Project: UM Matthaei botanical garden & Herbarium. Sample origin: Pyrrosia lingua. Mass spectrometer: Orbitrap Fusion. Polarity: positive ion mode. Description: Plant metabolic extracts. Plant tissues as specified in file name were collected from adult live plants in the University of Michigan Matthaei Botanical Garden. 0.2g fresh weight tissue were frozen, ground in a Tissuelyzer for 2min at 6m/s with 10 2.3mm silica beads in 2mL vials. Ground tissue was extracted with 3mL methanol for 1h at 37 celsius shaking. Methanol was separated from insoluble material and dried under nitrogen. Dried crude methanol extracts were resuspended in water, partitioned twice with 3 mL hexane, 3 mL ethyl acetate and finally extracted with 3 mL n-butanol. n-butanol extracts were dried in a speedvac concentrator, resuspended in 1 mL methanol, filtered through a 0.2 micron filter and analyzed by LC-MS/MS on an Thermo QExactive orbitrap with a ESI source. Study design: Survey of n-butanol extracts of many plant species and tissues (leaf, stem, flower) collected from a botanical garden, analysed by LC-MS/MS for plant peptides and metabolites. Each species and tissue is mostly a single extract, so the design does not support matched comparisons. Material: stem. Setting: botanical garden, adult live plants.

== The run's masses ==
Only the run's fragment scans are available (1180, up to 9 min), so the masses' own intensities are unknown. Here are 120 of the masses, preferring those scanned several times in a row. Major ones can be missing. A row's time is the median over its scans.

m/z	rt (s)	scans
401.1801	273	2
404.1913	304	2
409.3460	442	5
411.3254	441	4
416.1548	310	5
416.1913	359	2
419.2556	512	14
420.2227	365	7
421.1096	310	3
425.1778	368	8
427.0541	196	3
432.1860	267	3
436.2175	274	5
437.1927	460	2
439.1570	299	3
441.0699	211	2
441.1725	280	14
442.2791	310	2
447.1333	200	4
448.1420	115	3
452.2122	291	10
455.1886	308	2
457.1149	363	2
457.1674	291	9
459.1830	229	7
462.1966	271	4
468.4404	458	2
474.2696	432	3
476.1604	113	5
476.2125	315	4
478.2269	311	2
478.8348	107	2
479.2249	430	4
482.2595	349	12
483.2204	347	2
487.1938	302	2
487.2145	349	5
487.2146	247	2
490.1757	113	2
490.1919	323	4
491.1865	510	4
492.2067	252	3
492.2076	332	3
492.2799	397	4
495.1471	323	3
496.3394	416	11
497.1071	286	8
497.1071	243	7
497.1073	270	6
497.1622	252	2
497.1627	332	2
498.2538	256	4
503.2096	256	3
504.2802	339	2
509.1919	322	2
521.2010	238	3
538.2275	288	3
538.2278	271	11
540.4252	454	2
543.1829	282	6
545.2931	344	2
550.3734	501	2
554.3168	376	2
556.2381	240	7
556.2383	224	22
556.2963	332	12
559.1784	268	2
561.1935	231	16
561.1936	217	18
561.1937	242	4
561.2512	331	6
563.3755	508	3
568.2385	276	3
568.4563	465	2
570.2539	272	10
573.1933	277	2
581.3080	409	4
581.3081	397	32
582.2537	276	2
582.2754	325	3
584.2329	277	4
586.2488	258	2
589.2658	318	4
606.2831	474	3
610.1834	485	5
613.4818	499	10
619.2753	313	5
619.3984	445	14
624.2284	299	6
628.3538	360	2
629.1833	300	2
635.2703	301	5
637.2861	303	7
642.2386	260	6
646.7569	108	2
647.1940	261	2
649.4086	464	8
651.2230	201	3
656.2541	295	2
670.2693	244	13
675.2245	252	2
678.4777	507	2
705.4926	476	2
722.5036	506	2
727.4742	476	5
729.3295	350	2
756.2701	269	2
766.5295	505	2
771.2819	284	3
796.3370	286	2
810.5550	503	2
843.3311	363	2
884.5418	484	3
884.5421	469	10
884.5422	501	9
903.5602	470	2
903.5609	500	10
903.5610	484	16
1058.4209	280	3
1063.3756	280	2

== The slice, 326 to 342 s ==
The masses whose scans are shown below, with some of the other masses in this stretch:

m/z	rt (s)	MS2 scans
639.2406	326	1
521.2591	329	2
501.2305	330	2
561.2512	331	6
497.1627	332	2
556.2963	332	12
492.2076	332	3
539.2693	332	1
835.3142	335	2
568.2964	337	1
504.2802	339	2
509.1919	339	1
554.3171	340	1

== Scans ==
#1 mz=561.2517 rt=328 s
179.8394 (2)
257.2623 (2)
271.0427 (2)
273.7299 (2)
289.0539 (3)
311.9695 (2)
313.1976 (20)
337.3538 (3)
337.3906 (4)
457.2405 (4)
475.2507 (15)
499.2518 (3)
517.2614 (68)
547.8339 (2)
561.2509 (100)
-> C24H42NaO13+; most likely C24H42O13 as [M+Na]+. No structure assigned. Another ion of the same compound would help confirm this.
Peak formulas, by exact mass: m/z 561.2509 C24H42NaO13+ precursor | m/z 517.2614 C23H42NaO11+ (CO2 lost) | m/z 475.2507 C21H40NaO10+ (C3H2O3 lost) | m/z 457.2405 C21H38NaO9+ | m/z 313.1976 C15H30NaO5+ | m/z 289.0539 C9H14NaO9+

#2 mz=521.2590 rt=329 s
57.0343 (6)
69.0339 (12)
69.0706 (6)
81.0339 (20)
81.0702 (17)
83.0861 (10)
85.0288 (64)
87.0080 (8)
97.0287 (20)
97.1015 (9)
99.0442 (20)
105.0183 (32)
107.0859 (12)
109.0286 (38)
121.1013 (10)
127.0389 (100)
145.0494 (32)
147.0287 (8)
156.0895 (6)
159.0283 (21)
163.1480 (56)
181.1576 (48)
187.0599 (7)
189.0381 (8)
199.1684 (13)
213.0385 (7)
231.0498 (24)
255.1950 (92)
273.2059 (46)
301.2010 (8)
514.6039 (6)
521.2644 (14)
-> Composition C24H41O12+; not identified further.
Peak formulas, by exact mass: m/z 521.2644 C24H41O12+ precursor | m/z 301.2010 C16H29O5+ | m/z 273.2059 C15H29O4+ | m/z 255.1950 C15H27O3+ | m/z 231.0498 C9H11O7+ | m/z 213.0385 C9H9O6+ | m/z 187.0599 C8H11O5+ | m/z 163.1480 C12H19+ | m/z 159.0283 C6H7O5+ | m/z 147.0287 C5H7O5+ | m/z 145.0494 C6H9O4+ | m/z 127.0389 C6H7O3+ | m/z 121.1013 C9H13+ | m/z 109.0286 C6H5O2+ | m/z 107.0859 C8H11+ | m/z 105.0183 C3H5O4+ | m/z 99.0442 C5H7O2+ | m/z 97.1015 C7H13+ | m/z 97.0287 C5H5O2+ | m/z 87.0080 C3H3O3+ | m/z 85.0288 C4H5O2+ | m/z 83.0861 C6H11+ | m/z 81.0702 C6H9+ | m/z 81.0339 C5H5O+ | m/z 69.0706 C5H9+ | m/z 69.0339 C4H5O+ | m/z 57.0343 C3H5O+

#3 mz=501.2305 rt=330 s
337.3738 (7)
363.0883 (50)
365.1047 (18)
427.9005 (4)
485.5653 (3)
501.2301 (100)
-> Ion formula probably C22H38NaO11+.
Peak formulas, by exact mass: m/z 501.2301 C22H38NaO11+ precursor | m/z 365.1047 C12H22NaO11+ | m/z 363.0883 C12H20NaO11+

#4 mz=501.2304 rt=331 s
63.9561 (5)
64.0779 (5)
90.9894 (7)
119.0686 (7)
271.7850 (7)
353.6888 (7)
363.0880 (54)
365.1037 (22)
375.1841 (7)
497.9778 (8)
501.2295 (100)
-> Ion formula probably C22H38NaO11+. This scan alone may not settle the call.

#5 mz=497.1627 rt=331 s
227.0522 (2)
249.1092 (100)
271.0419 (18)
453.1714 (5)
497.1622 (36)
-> C21H30NaO12+; most likely C21H30O12 as [M+Na]+. No structure assigned.
Peak formulas, by exact mass: m/z 497.1622 C21H30NaO12+ precursor | m/z 453.1714 C20H30NaO10+ (CO2 lost) | m/z 271.0419 C9H12NaO8+ | m/z 249.1092 C12H18NaO4+

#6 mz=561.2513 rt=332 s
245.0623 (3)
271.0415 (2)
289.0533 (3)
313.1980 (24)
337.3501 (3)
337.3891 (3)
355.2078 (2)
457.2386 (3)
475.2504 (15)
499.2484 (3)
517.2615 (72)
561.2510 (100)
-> Ion formula probably C24H42NaO13+. Another ion of the same compound would help confirm this.
Peak formulas, by exact mass: m/z 561.2510 C24H42NaO13+ precursor | m/z 517.2615 C23H42NaO11+ (CO2 lost) | m/z 475.2504 C21H40NaO10+ (C3H2O3 lost) | m/z 313.1980 C15H30NaO5+ | m/z 289.0533 C9H14NaO9+

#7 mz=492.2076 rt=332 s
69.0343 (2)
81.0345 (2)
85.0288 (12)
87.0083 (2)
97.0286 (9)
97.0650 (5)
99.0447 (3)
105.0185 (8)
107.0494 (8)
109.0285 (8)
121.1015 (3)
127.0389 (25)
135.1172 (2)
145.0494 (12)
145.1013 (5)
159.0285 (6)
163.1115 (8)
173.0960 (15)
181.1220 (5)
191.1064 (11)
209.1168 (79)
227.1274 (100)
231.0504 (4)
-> Elutes with scan 5, and together they fit one molecule, C21H30O12, as [M+Na]+ there and [M+NH4]+ here. That would make the ion C21H34NO12+.
Peak formulas, by exact mass: m/z 227.1274 C12H19O4+ | m/z 209.1168 C12H17O3+ | m/z 191.1064 C12H15O2+ | m/z 181.1220 C11H17O2+ | m/z 173.0960 C12H13O+ | m/z 163.1115 C11H15O+ | m/z 159.0285 C6H7O5+ | m/z 145.1013 C11H13+ | m/z 145.0494 C6H9O4+ | m/z 127.0389 C6H7O3+ | m/z 109.0285 C6H5O2+ | m/z 107.0494 C7H7O+ | m/z 105.0185 C3H5O4+ | m/z 97.0650 C6H9O+ | m/z 97.0286 C5H5O2+ | m/z 85.0288 C4H5O2+
Candidates for C21H30O12 [M+NH4]+, with the chance of each: O=C(O)CC(=O)OCC1OC(OCCC=CCC2C(=O)CCC2CC(=O)O)C(O)C(O)C1O (in silico), p=0.12 | other, p=0.88

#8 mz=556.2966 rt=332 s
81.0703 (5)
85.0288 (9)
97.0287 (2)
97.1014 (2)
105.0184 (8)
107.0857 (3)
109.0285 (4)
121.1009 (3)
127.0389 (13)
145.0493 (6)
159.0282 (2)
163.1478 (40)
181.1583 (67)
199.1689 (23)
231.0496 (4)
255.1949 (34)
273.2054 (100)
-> Comes out with scan 1, and together they fit one molecule, C24H42O13, as [M+Na]+ there and [M+NH4]+ here. The ion is then C24H46NO13+.
Peak formulas, by exact mass: m/z 273.2054 C15H29O4+ | m/z 255.1949 C15H27O3+ | m/z 231.0496 C9H11O7+ | m/z 199.1689 C12H23O2+ | m/z 181.1583 C12H21O+ | m/z 163.1478 C12H19+ | m/z 145.0493 C6H9O4+ | m/z 127.0389 C6H7O3+ | m/z 105.0184 C3H5O4+ | m/z 85.0288 C4H5O2+ | m/z 81.0703 C6H9+

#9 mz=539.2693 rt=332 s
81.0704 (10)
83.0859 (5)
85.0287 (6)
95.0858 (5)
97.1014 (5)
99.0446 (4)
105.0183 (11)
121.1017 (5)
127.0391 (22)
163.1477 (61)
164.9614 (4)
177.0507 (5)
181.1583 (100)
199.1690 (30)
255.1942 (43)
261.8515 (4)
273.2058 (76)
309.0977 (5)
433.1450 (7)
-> Comes out with scan 1, and together they fit one molecule, C24H42O13, as [M+Na]+ there and [M+H]+ here. So this ion is probably C24H43O13+.
Peak formulas, by exact mass: m/z 273.2058 C15H29O4+ | m/z 199.1690 C12H23O2+ | m/z 181.1583 C12H21O+ | m/z 163.1477 C12H19+ | m/z 127.0391 C6H7O3+ | m/z 121.1017 C9H13+ | m/z 105.0183 C3H5O4+ | m/z 99.0446 C5H7O2+ | m/z 97.1014 C7H13+ | m/z 95.0858 C7H11+ | m/z 85.0287 C4H5O2+ | m/z 83.0859 C6H11+ | m/z 81.0704 C6H9+

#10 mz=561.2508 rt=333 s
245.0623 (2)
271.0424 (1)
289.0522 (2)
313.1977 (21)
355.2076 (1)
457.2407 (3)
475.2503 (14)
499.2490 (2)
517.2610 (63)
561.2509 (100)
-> Ion formula probably C24H42NaO13+. Another ion of the same compound would help confirm this.
Peak formulas, by exact mass: m/z 561.2509 C24H42NaO13+ precursor | m/z 517.2610 C23H42NaO11+ (CO2 lost) | m/z 475.2503 C21H40NaO10+ (C3H2O3 lost) | m/z 457.2407 C21H38NaO9+ | m/z 313.1977 C15H30NaO5+

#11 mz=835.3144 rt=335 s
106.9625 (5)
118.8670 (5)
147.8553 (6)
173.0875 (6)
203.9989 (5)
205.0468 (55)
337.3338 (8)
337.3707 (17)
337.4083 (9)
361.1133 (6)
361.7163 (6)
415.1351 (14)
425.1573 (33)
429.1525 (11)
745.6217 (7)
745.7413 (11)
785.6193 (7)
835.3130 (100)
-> C42H52NaO16+; most likely C42H52O16 as [M+Na]+. No structure assigned. This scan alone may not settle the call.
Peak formulas, by exact mass: m/z 835.3130 C42H52NaO16+ precursor | m/z 429.1525 C21H26NaO8+ | m/z 425.1573 C22H26NaO7+ | m/z 361.1133 C15H21O10+ | m/z 205.0468 C9H10NaO4+
Candidates for C42H52O16 [M+Na]+, with the chance of each: COc1cc(C(O)C(CO)Oc2c(OC)cc(C(O)C(CO)Oc3c(OC)cc(C4Oc5c(OC)cc(CCCO)cc5C4CO)cc3OC)cc2OC)ccc1O (in silico), p=0.14 | other, p=0.86

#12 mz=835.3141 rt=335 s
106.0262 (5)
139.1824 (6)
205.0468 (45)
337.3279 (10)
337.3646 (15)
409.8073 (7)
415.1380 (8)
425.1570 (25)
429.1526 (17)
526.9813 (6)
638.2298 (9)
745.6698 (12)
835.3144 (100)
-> C42H52NaO16+; most likely C42H52O16 as [M+Na]+. No structure assigned.
Peak formulas, by exact mass: m/z 835.3144 C42H52NaO16+ precursor | m/z 425.1570 C22H26NaO7+ | m/z 205.0468 C9H10NaO4+
Candidates for C42H52O16 [M+Na]+, with the chance of each: COc1cc(C(O)C(CO)Oc2c(OC)cc(C(O)C(CO)Oc3c(OC)cc(C4Oc5c(OC)cc(CCCO)cc5C4CO)cc3OC)cc2OC)ccc1O (in silico), p=0.20 | other, p=0.80

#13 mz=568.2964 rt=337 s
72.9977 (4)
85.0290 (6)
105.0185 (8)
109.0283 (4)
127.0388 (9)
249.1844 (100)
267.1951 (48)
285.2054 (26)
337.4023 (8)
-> C25H46NO13+; most likely C25H42O13 as [M+NH4]+. No structure assigned.
Peak formulas, by exact mass: m/z 285.2054 C16H29O4+ | m/z 267.1951 C16H27O3+ | m/z 249.1844 C16H25O2+ | m/z 127.0388 C6H7O3+ | m/z 105.0185 C3H5O4+ | m/z 85.0290 C4H5O2+

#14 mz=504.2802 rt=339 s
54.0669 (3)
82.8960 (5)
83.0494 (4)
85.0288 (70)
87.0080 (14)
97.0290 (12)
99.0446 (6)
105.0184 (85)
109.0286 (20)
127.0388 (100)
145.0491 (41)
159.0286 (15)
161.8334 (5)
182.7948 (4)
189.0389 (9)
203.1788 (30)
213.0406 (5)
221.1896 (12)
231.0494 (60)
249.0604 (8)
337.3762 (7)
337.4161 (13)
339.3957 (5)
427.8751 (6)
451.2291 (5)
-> C24H42NO10+; most likely C24H38O10 as [M+NH4]+. No structure assigned.
Peak formulas, by exact mass: m/z 249.0604 C9H13O8+ | m/z 231.0494 C9H11O7+ | m/z 221.1896 C15H25O+ | m/z 213.0406 C9H9O6+ | m/z 203.1788 C15H23+ | m/z 189.0389 C7H9O6+ | m/z 159.0286 C6H7O5+ | m/z 145.0491 C6H9O4+ | m/z 127.0388 C6H7O3+ | m/z 109.0286 C6H5O2+ | m/z 105.0184 C3H5O4+ | m/z 99.0446 C5H7O2+ | m/z 97.0290 C5H5O2+ | m/z 87.0080 C3H3O3+ | m/z 85.0288 C4H5O2+

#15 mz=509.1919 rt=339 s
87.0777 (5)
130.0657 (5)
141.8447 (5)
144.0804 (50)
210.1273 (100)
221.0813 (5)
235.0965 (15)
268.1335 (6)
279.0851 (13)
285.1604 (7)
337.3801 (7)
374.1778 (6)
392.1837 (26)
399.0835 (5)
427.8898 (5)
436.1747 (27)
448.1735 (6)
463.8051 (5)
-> Fragments with one fitting formula: 144.0804 C10H10N+, 130.0657 C9H8N+. No confident formula. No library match.

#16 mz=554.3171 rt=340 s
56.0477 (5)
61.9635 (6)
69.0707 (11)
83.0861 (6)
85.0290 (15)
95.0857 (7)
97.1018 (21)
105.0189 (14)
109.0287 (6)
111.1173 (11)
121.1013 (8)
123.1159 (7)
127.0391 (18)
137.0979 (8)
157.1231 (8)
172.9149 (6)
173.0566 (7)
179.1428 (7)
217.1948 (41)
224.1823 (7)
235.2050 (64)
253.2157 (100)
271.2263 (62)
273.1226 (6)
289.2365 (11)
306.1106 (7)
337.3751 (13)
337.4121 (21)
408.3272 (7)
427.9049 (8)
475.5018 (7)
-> C25H48NO12+; most likely C25H44O12 as [M+NH4]+. No structure assigned.
Peak formulas, by exact mass: m/z 289.2365 C16H33O4+ | m/z 271.2263 C16H31O3+ | m/z 253.2157 C16H29O2+ | m/z 235.2050 C16H27O+ | m/z 217.1948 C16H25+ | m/z 179.1428 C12H19O+ | m/z 157.1231 C9H17O2+ | m/z 127.0391 C6H7O3+ | m/z 121.1013 C9H13+ | m/z 111.1173 C8H15+ | m/z 109.0287 C6H5O2+ | m/z 105.0189 C3H5O4+ | m/z 97.1018 C7H13+ | m/z 95.0857 C7H11+ | m/z 85.0290 C4H5O2+ | m/z 83.0861 C6H11+ | m/z 69.0707 C5H9+

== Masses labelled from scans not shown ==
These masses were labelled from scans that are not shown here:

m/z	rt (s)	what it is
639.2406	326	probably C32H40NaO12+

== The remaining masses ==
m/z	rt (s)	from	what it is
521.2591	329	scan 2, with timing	probably [M+H-H2O]+ of the molecule that gives 556.2963 (C24H42O13)
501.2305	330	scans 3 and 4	tentatively C22H38NaO11+
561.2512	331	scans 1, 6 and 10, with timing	probably [M+Na]+ of the molecule that gives 556.2963 (C24H42O13)
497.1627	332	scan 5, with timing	probably [M+Na]+ of the molecule that gives 492.2076 (C21H30O12)
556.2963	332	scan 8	probably C24H42O13 [M+NH4]+
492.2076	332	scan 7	probably C21H30O12 [M+NH4]+
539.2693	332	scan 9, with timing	probably [M+H]+ of the molecule that gives 556.2963 (C24H42O13)
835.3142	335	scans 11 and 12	probably C42H52O16 [M+Na]+
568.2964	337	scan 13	probably C25H42O13 [M+NH4]+
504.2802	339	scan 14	probably C24H38O10 [M+NH4]+
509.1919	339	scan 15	not assigned
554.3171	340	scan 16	probably C25H44O12 [M+NH4]+

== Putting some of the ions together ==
- At 332 s, 4 masses probably come from one molecule, C24H42O13: 556.2963 [M+NH4]+, 539.2693 [M+H]+, 561.2512 [M+Na]+ and 521.2591 [M+H-H2O]+.
- At 332 s, 2 masses probably come from one molecule, C21H30O12: 492.2076 [M+NH4]+ and 497.1627 [M+Na]+.